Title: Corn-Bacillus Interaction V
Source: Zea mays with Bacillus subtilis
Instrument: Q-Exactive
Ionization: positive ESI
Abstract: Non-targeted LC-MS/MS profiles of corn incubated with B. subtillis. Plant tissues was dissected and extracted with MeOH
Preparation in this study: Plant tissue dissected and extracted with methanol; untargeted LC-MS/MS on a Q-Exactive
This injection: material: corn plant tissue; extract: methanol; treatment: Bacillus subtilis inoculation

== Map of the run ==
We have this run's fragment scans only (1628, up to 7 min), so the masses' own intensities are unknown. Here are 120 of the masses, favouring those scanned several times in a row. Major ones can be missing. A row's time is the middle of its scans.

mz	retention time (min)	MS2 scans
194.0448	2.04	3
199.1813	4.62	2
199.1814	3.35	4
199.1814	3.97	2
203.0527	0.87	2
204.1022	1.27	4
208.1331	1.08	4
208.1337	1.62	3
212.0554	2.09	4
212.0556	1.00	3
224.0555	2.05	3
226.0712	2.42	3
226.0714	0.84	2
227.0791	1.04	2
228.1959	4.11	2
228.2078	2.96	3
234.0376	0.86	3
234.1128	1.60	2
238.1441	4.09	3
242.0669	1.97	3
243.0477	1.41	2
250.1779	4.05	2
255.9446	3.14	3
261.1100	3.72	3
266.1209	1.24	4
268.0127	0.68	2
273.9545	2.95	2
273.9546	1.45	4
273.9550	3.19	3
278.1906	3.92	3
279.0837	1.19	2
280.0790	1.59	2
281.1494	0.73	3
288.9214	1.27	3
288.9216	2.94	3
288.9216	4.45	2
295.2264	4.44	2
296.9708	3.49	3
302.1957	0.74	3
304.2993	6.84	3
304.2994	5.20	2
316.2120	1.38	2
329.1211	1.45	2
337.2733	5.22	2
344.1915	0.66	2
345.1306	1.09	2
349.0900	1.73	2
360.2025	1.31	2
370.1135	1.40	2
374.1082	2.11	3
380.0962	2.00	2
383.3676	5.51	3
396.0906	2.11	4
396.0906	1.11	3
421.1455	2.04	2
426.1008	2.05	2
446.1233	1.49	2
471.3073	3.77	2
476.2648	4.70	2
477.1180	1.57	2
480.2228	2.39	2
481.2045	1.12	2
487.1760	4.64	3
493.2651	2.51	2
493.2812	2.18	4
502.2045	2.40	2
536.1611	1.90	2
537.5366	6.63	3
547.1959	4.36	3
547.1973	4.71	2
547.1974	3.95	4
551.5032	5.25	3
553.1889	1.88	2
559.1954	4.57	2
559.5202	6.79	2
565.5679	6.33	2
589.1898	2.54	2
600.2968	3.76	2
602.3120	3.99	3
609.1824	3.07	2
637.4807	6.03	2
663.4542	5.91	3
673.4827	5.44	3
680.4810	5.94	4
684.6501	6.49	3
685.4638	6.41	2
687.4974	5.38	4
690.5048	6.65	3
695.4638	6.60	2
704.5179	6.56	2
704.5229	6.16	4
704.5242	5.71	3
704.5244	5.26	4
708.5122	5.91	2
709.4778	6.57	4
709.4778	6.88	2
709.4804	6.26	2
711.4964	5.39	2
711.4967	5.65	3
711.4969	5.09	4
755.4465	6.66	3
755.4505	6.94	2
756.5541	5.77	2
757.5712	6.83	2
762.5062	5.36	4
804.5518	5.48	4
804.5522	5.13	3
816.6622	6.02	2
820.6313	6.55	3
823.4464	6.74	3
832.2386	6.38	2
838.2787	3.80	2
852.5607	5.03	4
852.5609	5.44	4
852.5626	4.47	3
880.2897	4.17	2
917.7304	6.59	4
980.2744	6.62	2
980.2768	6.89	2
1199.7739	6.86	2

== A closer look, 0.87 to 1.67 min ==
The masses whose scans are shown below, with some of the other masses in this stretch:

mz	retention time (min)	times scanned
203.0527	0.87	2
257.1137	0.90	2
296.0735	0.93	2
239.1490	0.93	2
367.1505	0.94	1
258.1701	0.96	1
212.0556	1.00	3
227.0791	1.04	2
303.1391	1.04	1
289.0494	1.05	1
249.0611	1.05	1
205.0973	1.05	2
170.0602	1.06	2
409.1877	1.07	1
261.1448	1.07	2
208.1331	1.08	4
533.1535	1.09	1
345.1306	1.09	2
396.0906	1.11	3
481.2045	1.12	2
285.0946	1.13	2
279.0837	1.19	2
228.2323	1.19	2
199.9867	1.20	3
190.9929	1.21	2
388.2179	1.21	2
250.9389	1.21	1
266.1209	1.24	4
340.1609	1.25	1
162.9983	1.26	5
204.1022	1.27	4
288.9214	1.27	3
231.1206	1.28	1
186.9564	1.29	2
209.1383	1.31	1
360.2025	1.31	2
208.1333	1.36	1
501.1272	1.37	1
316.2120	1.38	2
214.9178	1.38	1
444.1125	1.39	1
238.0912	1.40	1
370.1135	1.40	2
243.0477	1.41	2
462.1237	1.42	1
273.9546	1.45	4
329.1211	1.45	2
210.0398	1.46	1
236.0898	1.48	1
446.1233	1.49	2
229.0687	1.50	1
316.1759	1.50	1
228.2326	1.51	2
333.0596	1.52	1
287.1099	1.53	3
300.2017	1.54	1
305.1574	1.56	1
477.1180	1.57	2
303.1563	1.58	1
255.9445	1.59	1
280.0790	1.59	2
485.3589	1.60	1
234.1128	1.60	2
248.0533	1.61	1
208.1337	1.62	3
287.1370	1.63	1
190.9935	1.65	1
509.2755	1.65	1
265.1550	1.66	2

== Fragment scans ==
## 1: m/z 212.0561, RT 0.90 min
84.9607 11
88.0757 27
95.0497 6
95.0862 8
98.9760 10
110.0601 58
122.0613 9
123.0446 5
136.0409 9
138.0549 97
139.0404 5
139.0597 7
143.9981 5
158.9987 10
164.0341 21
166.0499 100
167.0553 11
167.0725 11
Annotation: Likely DIMBOA, COc1ccc2c(c1)OC(O)C(=O)N2O (C9H9NO5, [M+H]+). (p = 0.77).
Assigned peaks:
- m/z 95.0497 C6H7O+
- m/z 110.0601 C6H8NO+
- m/z 123.0446 C7H7O2+ loss of C2H3NO3
- m/z 138.0549 C7H8NO2+ loss of C2H2O3
- m/z 164.0341 C8H6NO3+ loss of CH4O2
- m/z 166.0499 C8H8NO3+ loss of CH2O2
Candidates for C9H9NO5 [M+H]+, with the chance of each:
- DIMBOA, COc1ccc2c(c1)OC(O)C(=O)N2O: 77%
- none of these: 23%

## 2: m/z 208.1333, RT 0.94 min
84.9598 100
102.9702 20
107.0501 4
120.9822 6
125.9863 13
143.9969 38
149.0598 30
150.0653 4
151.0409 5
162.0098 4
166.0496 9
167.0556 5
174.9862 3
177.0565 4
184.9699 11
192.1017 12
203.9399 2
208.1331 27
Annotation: Ion formula probably C12H18NO2+. Some main peaks are unassigned, so the spectrum may be mixed.

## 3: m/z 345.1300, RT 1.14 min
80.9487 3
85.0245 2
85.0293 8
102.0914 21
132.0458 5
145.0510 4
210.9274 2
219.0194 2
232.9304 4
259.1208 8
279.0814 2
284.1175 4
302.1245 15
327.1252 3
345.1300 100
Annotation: Neutral losses: HNCO to 302.1245. Fragments with one fitting formula: 102.0914 C5H12NO+, 85.0293 C4H5O2+. No confident formula. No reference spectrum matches.

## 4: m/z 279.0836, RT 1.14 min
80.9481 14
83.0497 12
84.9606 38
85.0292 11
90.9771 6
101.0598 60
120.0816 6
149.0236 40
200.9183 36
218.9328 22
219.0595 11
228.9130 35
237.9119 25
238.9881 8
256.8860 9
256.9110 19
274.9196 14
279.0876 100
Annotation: Fragments with one fitting formula: 101.0598 C5H9O2+, 85.0292 C4H5O2+, 83.0497 C5H7O+. No confident formula. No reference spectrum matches.

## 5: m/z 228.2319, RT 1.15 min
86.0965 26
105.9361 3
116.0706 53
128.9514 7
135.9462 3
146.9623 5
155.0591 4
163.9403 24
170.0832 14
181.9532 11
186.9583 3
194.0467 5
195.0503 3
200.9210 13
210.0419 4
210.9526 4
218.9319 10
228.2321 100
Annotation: Ion formula probably C14H30NO+. A better scan would help confirm this.

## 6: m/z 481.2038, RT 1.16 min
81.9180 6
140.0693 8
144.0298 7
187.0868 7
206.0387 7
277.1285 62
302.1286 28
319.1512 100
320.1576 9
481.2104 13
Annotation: Likely formula C19H29NO12 ([M+NH4]+, ion C19H33N2O12+). A better scan would help confirm this. (p = 0.73).
Assigned peaks:
- m/z 144.0298 C5H6NO4+
- m/z 187.0868 C11H11N2O+
- m/z 277.1285 C12H21O7+
- m/z 319.1512 C13H23N2O7+

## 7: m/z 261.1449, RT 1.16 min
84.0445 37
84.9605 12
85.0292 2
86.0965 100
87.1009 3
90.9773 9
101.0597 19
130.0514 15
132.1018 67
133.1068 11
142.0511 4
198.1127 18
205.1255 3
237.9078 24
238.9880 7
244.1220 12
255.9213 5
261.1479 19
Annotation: [M+H]+ of C11H20N2O5; a weak lead is gamma-Glutamylleucine, CC(C)CC(NC(=O)CCC(N)C(=O)O)C(=O)O or something close to it. (p = 0.55).
Assigned peaks:
- m/z 84.0445 C4H6NO+
- m/z 86.0965 C5H12N+
- m/z 101.0597 C5H9O2+
- m/z 132.1018 C6H14NO2+
- m/z 198.1127 C10H16NO3+ loss of CH5NO2

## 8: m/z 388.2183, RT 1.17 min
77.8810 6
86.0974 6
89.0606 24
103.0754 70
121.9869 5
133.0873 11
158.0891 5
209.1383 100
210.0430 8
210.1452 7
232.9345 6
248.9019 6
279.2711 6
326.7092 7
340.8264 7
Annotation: Likely formula C15H30O10 ([M+NH4]+, ion C15H34NO10+). (p = 0.89). Class: Organooxygen compounds. A better scan would help confirm this.
Assigned peaks:
- m/z 89.0606 C4H9O2+
- m/z 103.0754 C5H11O2+
- m/z 209.1383 C9H21O5+
Candidates for C15H30O10 [M+NH4]+, with the chance of each:
- COCCOCCOCCOCCOC1OC(CO)C(O)C(O)C1O (in silico): 18%
- none of these: 82%

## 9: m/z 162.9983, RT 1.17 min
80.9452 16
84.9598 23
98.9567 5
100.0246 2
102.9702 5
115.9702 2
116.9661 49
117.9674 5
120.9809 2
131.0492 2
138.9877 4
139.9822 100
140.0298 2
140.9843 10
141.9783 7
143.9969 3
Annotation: Likely inorganic or metal-containing ion. (p = 0.80)

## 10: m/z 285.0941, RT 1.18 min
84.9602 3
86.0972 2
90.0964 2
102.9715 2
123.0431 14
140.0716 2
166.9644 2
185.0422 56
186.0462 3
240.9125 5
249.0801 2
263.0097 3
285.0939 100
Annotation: Likely formula C11H18O7 ([M+Na]+, ion C11H18NaO7+). A better scan would help confirm this. (p = 0.80).
Assigned peaks:
- m/z 185.0422 C6H10NaO5+
- m/z 285.0939 C11H18NaO7+ (precursor)

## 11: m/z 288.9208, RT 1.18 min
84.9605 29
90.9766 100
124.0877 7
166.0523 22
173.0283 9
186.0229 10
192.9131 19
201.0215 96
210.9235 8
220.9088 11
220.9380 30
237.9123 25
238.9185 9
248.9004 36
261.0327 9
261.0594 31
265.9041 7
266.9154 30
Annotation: Likely inorganic or metal-containing ion. (p = 0.80)

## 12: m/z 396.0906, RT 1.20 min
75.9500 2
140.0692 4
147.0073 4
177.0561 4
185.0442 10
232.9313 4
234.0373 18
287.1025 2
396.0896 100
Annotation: [M+Na]+ of C15H19NO10; a weak lead is DIMBOA + O-Hex, COc1ccc2c(c1)OC(OC1OC(CO)C(O)C(O)C1O)C(=O)N2O or something close to it. (p = 0.66).
Assigned peaks:
- m/z 140.0692 C5H11NNaO2+
- m/z 185.0442 C8H9O5+
- m/z 234.0373 C9H9NNaO5+
- m/z 396.0896 C15H19NNaO10+ (precursor)

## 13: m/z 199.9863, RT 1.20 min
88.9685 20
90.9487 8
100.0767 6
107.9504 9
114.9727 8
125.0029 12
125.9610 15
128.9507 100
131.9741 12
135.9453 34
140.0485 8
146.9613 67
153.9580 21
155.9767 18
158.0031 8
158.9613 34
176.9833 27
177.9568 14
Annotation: Likely inorganic or metal-containing ion. (p = 0.80)

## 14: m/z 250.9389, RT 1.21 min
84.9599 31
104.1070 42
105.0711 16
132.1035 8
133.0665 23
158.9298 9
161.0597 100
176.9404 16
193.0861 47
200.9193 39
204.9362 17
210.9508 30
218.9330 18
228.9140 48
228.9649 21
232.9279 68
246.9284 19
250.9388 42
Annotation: Likely inorganic or metal-containing ion. A better scan would help confirm this. (p = 0.78)

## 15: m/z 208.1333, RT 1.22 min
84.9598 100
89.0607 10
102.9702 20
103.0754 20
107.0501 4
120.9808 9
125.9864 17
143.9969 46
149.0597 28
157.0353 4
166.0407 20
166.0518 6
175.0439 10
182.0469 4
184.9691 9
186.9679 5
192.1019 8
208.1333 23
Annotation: Ion formula probably C12H18NO2+. Some main peaks are unassigned, so the spectrum may be mixed.

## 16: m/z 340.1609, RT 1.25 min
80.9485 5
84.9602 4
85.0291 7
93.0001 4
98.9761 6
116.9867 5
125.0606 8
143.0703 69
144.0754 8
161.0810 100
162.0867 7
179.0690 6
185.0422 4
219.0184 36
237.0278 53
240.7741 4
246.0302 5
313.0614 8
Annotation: Ion formula probably C13H26NO9+. Another ion of the same compound would help confirm this. (p = 0.66).
Assigned peaks:
- m/z 85.0291 C4H5O2+
- m/z 125.0606 C7H9O2+
- m/z 143.0703 C7H11O3+
- m/z 161.0810 C7H13O4+

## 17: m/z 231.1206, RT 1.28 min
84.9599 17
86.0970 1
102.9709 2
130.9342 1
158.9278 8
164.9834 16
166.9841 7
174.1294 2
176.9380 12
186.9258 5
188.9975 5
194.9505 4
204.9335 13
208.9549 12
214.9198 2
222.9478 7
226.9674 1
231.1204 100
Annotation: The ion is C9H20NaO5+. Another ion of the same compound would help confirm this.

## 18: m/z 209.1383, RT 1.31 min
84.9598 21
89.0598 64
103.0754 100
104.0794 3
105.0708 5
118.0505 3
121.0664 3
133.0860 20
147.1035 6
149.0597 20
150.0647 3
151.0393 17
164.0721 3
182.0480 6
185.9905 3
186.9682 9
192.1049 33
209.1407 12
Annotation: Tentatively COCCOCCOCCOCCO (C9H20O5, [M+H]+). (p = 0.67).
Assigned peaks:
- m/z 89.0598 C4H9O2+
- m/z 103.0754 C5H11O2+
- m/z 105.0708 C8H9+
- m/z 133.0860 C6H13O3+ loss of C3H8O2
- m/z 209.1407 C9H21O5+ (precursor)
Candidates for C9H20O5 [M+H]+, with the chance of each:
- COCCOCCOCCOCCO: 67%
- none of these: 33%

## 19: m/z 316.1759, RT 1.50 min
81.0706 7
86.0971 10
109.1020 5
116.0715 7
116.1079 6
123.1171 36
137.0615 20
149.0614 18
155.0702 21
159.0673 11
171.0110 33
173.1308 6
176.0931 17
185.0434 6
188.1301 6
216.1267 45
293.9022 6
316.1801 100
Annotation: Fragments with one fitting formula: 123.1171 C9H15+, 116.0715 C5H10NO2+, 109.1020 C8H13+, 86.0971 C5H12N+, 81.0706 C6H9+. Commonly read as 86.0971 (leucine or isoleucine immonium), though other structures fit. No confident formula. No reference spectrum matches.

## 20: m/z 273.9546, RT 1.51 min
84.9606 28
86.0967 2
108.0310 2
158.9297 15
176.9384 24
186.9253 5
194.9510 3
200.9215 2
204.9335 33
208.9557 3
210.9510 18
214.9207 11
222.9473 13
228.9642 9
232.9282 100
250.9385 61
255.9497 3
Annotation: Likely inorganic or metal-containing ion. (p = 0.80)

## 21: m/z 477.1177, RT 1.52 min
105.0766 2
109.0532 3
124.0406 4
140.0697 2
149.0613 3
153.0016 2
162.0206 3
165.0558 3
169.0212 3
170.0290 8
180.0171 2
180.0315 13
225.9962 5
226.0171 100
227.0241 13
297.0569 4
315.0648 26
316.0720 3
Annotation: Likely formula C18H24N2O11S ([M+H]+, ion C18H25N2O11S+). (p = 0.73).
Assigned peaks:
- m/z 170.0290 C3H8NO7+
- m/z 226.0171 C9H8NO4S+
- m/z 315.0648 C12H15N2O6S+

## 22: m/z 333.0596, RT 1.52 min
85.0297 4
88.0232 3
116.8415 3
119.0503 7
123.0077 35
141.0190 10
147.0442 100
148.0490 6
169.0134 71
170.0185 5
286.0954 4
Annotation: Likely formula C16H12O8 ([M+H]+, ion C16H13O8+). (p = 0.83).
Assigned peaks:
- m/z 141.0190 C6H5O4+
- m/z 147.0442 C9H7O2+
- m/z 169.0134 C7H5O5+
Candidates for C16H12O8 [M+H]+, with the chance of each:
- O=C(O)C=Cc1ccc(OC(=O)c2cc(O)c(O)c(O)c2O)cc1 (in silico): 17%
- none of these: 83%

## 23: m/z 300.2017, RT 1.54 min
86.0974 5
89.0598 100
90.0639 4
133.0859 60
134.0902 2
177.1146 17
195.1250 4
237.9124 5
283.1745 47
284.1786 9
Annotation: Best structure, with high confidence: Hexaethylene glycol, OCCOCCOCCOCCOCCOCCO (C12H26O7, [M+NH4]+). (p = 0.93).
Assigned peaks:
- m/z 89.0598 C4H9O2+ (*CCOCCO)
- m/z 133.0859 C6H13O3+ (*CCOCCOCCO)
- m/z 283.1745 C12H27O7+ loss of NH3
Candidates for C12H26O7 [M+NH4]+, with the chance of each:
- Hexaethylene glycol, OCCOCCOCCOCCOCCOCCO: 93%
- none of these: 7%

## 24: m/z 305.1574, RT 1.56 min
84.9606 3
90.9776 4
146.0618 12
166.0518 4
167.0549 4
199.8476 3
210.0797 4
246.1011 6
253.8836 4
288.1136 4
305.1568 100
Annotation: Appears at about the same time as scan 23, and together they fit one molecule, C12H26O7, as [M+NH4]+ there and [M+Na]+ here. So this ion is probably C12H26NaO7+.

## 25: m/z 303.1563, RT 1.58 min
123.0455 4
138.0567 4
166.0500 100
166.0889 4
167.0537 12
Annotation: Ion formula probably C13H23N2O6+. A better scan would help confirm this. (p = 0.70).
Assigned peaks:
- m/z 166.0500 C8H8NO3+

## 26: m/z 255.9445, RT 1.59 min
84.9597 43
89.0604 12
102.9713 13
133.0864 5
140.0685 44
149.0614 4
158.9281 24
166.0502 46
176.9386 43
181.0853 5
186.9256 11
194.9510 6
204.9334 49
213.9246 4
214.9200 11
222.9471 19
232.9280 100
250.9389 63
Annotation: Likely inorganic or metal-containing ion. (p = 0.80)

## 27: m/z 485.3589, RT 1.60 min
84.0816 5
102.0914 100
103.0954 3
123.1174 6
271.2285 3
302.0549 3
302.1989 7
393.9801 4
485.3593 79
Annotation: Likely CC1(C)CC(OC(=O)CCC(=O)OC2CC(C)(C)N(CCO)C(C)(C)C2)CC(C)(C)N1CCO (C26H48N2O6, [M+H]+). (p = 0.71).
Assigned peaks:
- m/z 84.0816 C5H10N+ tetrahydropyridinium (piperidine type)
- m/z 102.0914 C5H12NO+
- m/z 123.1174 C9H15+
- m/z 485.3593 C26H49N2O6+ (precursor)
Candidates for C26H48N2O6 [M+H]+, with the chance of each:
- CC1(C)CC(OC(=O)CCC(=O)OC2CC(C)(C)N(CCO)C(C)(C)C2)CC(C)(C)N1CCO: 71%
- CCON1C(C)(C)CC(OC(=O)CCC(=O)OC2CC(C)(C)N(OCC)C(C)(C)C2)CC1(C)C: 4%
- none of these: 25%

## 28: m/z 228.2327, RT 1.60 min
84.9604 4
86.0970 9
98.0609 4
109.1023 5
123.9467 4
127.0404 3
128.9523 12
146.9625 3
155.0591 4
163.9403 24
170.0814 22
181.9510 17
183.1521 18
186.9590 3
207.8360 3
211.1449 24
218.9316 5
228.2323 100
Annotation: Ion formula probably C14H30NO+. A better scan would help confirm this. Some main peaks are unassigned, so the spectrum may be mixed.

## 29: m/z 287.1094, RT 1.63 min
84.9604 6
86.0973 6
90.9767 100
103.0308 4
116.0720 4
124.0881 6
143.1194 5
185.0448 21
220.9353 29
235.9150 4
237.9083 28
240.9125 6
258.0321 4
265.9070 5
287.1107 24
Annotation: Ion formula probably C11H20NaO7+. A better scan would help confirm this.

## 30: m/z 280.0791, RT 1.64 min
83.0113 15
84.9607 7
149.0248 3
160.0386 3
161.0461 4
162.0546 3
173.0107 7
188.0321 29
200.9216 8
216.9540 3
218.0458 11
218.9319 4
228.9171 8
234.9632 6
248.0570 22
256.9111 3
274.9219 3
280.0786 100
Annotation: Ion formula probably C11H15NNaO6+. A better scan would help confirm this.

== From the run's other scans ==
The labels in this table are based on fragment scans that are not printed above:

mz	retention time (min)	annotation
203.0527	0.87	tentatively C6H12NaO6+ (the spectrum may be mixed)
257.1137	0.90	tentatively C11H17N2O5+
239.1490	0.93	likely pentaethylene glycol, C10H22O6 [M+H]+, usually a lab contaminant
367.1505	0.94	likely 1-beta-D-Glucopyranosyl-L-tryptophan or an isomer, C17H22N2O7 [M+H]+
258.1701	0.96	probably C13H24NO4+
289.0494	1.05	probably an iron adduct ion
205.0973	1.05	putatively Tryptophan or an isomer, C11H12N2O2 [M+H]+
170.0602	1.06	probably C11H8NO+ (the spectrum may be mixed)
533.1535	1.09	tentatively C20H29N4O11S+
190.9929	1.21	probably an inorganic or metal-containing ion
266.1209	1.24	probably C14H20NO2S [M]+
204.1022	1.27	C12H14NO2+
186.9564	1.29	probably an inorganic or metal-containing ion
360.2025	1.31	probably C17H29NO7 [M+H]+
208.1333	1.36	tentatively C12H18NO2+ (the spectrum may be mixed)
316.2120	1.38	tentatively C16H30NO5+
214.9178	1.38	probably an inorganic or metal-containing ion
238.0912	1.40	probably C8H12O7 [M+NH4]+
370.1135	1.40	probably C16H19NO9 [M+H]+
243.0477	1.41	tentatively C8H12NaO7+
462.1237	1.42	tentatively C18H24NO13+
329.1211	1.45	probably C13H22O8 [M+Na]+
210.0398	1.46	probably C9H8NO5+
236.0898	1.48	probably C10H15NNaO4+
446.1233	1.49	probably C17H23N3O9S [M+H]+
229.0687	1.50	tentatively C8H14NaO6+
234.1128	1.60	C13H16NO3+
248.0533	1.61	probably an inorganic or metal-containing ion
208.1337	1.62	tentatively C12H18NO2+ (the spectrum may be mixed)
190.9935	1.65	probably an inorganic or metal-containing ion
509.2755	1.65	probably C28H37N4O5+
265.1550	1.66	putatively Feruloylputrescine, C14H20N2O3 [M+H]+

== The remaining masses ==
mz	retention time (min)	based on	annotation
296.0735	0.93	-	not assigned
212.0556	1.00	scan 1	likely DIMBOA, C9H9NO5 [M+H]+
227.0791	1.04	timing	probably [M+Na]+ of the molecule that gives 205.0973 (putatively Tryptophan or an isomer)
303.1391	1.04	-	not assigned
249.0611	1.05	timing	probably [M+2Na-H]+ of the molecule that gives 205.0973 (putatively Tryptophan or an isomer)
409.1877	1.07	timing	probably [2M+H]+ of the molecule that gives 205.0973 (putatively Tryptophan or an isomer)
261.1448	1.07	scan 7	tentatively gamma-Glutamylleucine or an isomer, C11H20N2O5 [M+H]+
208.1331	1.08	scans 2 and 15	tentatively C12H18NO2+ (the spectrum may be mixed)
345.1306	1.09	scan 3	not assigned
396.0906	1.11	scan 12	tentatively DIMBOA + O-Hex or an isomer, C15H19NO10 [M+Na]+
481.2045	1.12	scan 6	probably C19H29NO12 [M+NH4]+
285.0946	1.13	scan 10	probably C11H18O7 [M+Na]+
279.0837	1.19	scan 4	not assigned
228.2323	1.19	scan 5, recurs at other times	tentatively C14H30NO+ (perhaps background, or a peak's tail)
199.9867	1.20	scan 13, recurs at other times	probably an inorganic or metal-containing ion (perhaps background, or a peak's tail)
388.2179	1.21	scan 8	probably C15H30O10 [M+NH4]+
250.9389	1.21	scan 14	probably an inorganic or metal-containing ion
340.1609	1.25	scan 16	tentatively C13H26NO9+
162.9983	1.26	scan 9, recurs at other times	probably an inorganic or metal-containing ion (perhaps background, or a peak's tail)
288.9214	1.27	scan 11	probably an inorganic or metal-containing ion
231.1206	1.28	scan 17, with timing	probably [M+Na]+ of the molecule that gives 209.1383 (tentatively COCCOCCOCCOCCO), usually a lab contaminant
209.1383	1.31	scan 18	tentatively COCCOCCOCCOCCO, C9H20O5 [M+H]+, usually a lab contaminant
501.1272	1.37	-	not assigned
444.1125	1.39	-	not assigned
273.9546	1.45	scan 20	probably an inorganic or metal-containing ion
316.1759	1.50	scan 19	not assigned
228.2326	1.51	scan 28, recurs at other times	tentatively C14H30NO+ (the spectrum may be mixed) (perhaps background, or a peak's tail)
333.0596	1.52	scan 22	probably C16H12O8 [M+H]+
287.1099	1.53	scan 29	tentatively C11H20NaO7+
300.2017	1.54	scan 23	Hexaethylene glycol, C12H26O7 [M+NH4]+, usually a lab contaminant
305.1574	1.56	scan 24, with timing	probably [M+Na]+ of the molecule that gives 300.2017 (Hexaethylene glycol), usually a lab contaminant
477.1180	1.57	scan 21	probably C18H24N2O11S [M+H]+
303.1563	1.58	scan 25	tentatively C13H23N2O6+
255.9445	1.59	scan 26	probably an inorganic or metal-containing ion
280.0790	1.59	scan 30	tentatively C11H15NNaO6+
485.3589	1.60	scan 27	likely CC1(C)CC(OC(=O)CCC(=O)OC2CC(C)(C)N(CCO)C(C)(C)C2)CC(C)(C)N1CCO, C26H48N2O6 [M+H]+, usually a lab contaminant
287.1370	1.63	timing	probably [M+Na]+ of the molecule that gives 265.1550 (putatively Feruloylputrescine)

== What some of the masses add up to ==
- At 1.05 min, 4 masses probably come from one molecule, putatively Tryptophan or an isomer (C11H12N2O2): 205.0973 [M+H]+, 227.0791 [M+Na]+, 249.0611 [M+2Na-H]+ and 409.1877 [2M+H]+.
- At 1.31 min, 2 masses probably come from one molecule, tentatively COCCOCCOCCOCCO (C9H20O5), usually a lab contaminant: 209.1383 [M+H]+ and 231.1206 [M+Na]+.
- At 1.54 min, 2 masses probably come from one molecule, Hexaethylene glycol (C12H26O7), usually a lab contaminant: 300.2017 [M+NH4]+ and 305.1574 [M+Na]+.
- At 1.66 min, 2 masses probably come from one molecule, putatively Feruloylputrescine (C14H20N2O3): 265.1550 [M+H]+ and 287.1370 [M+Na]+.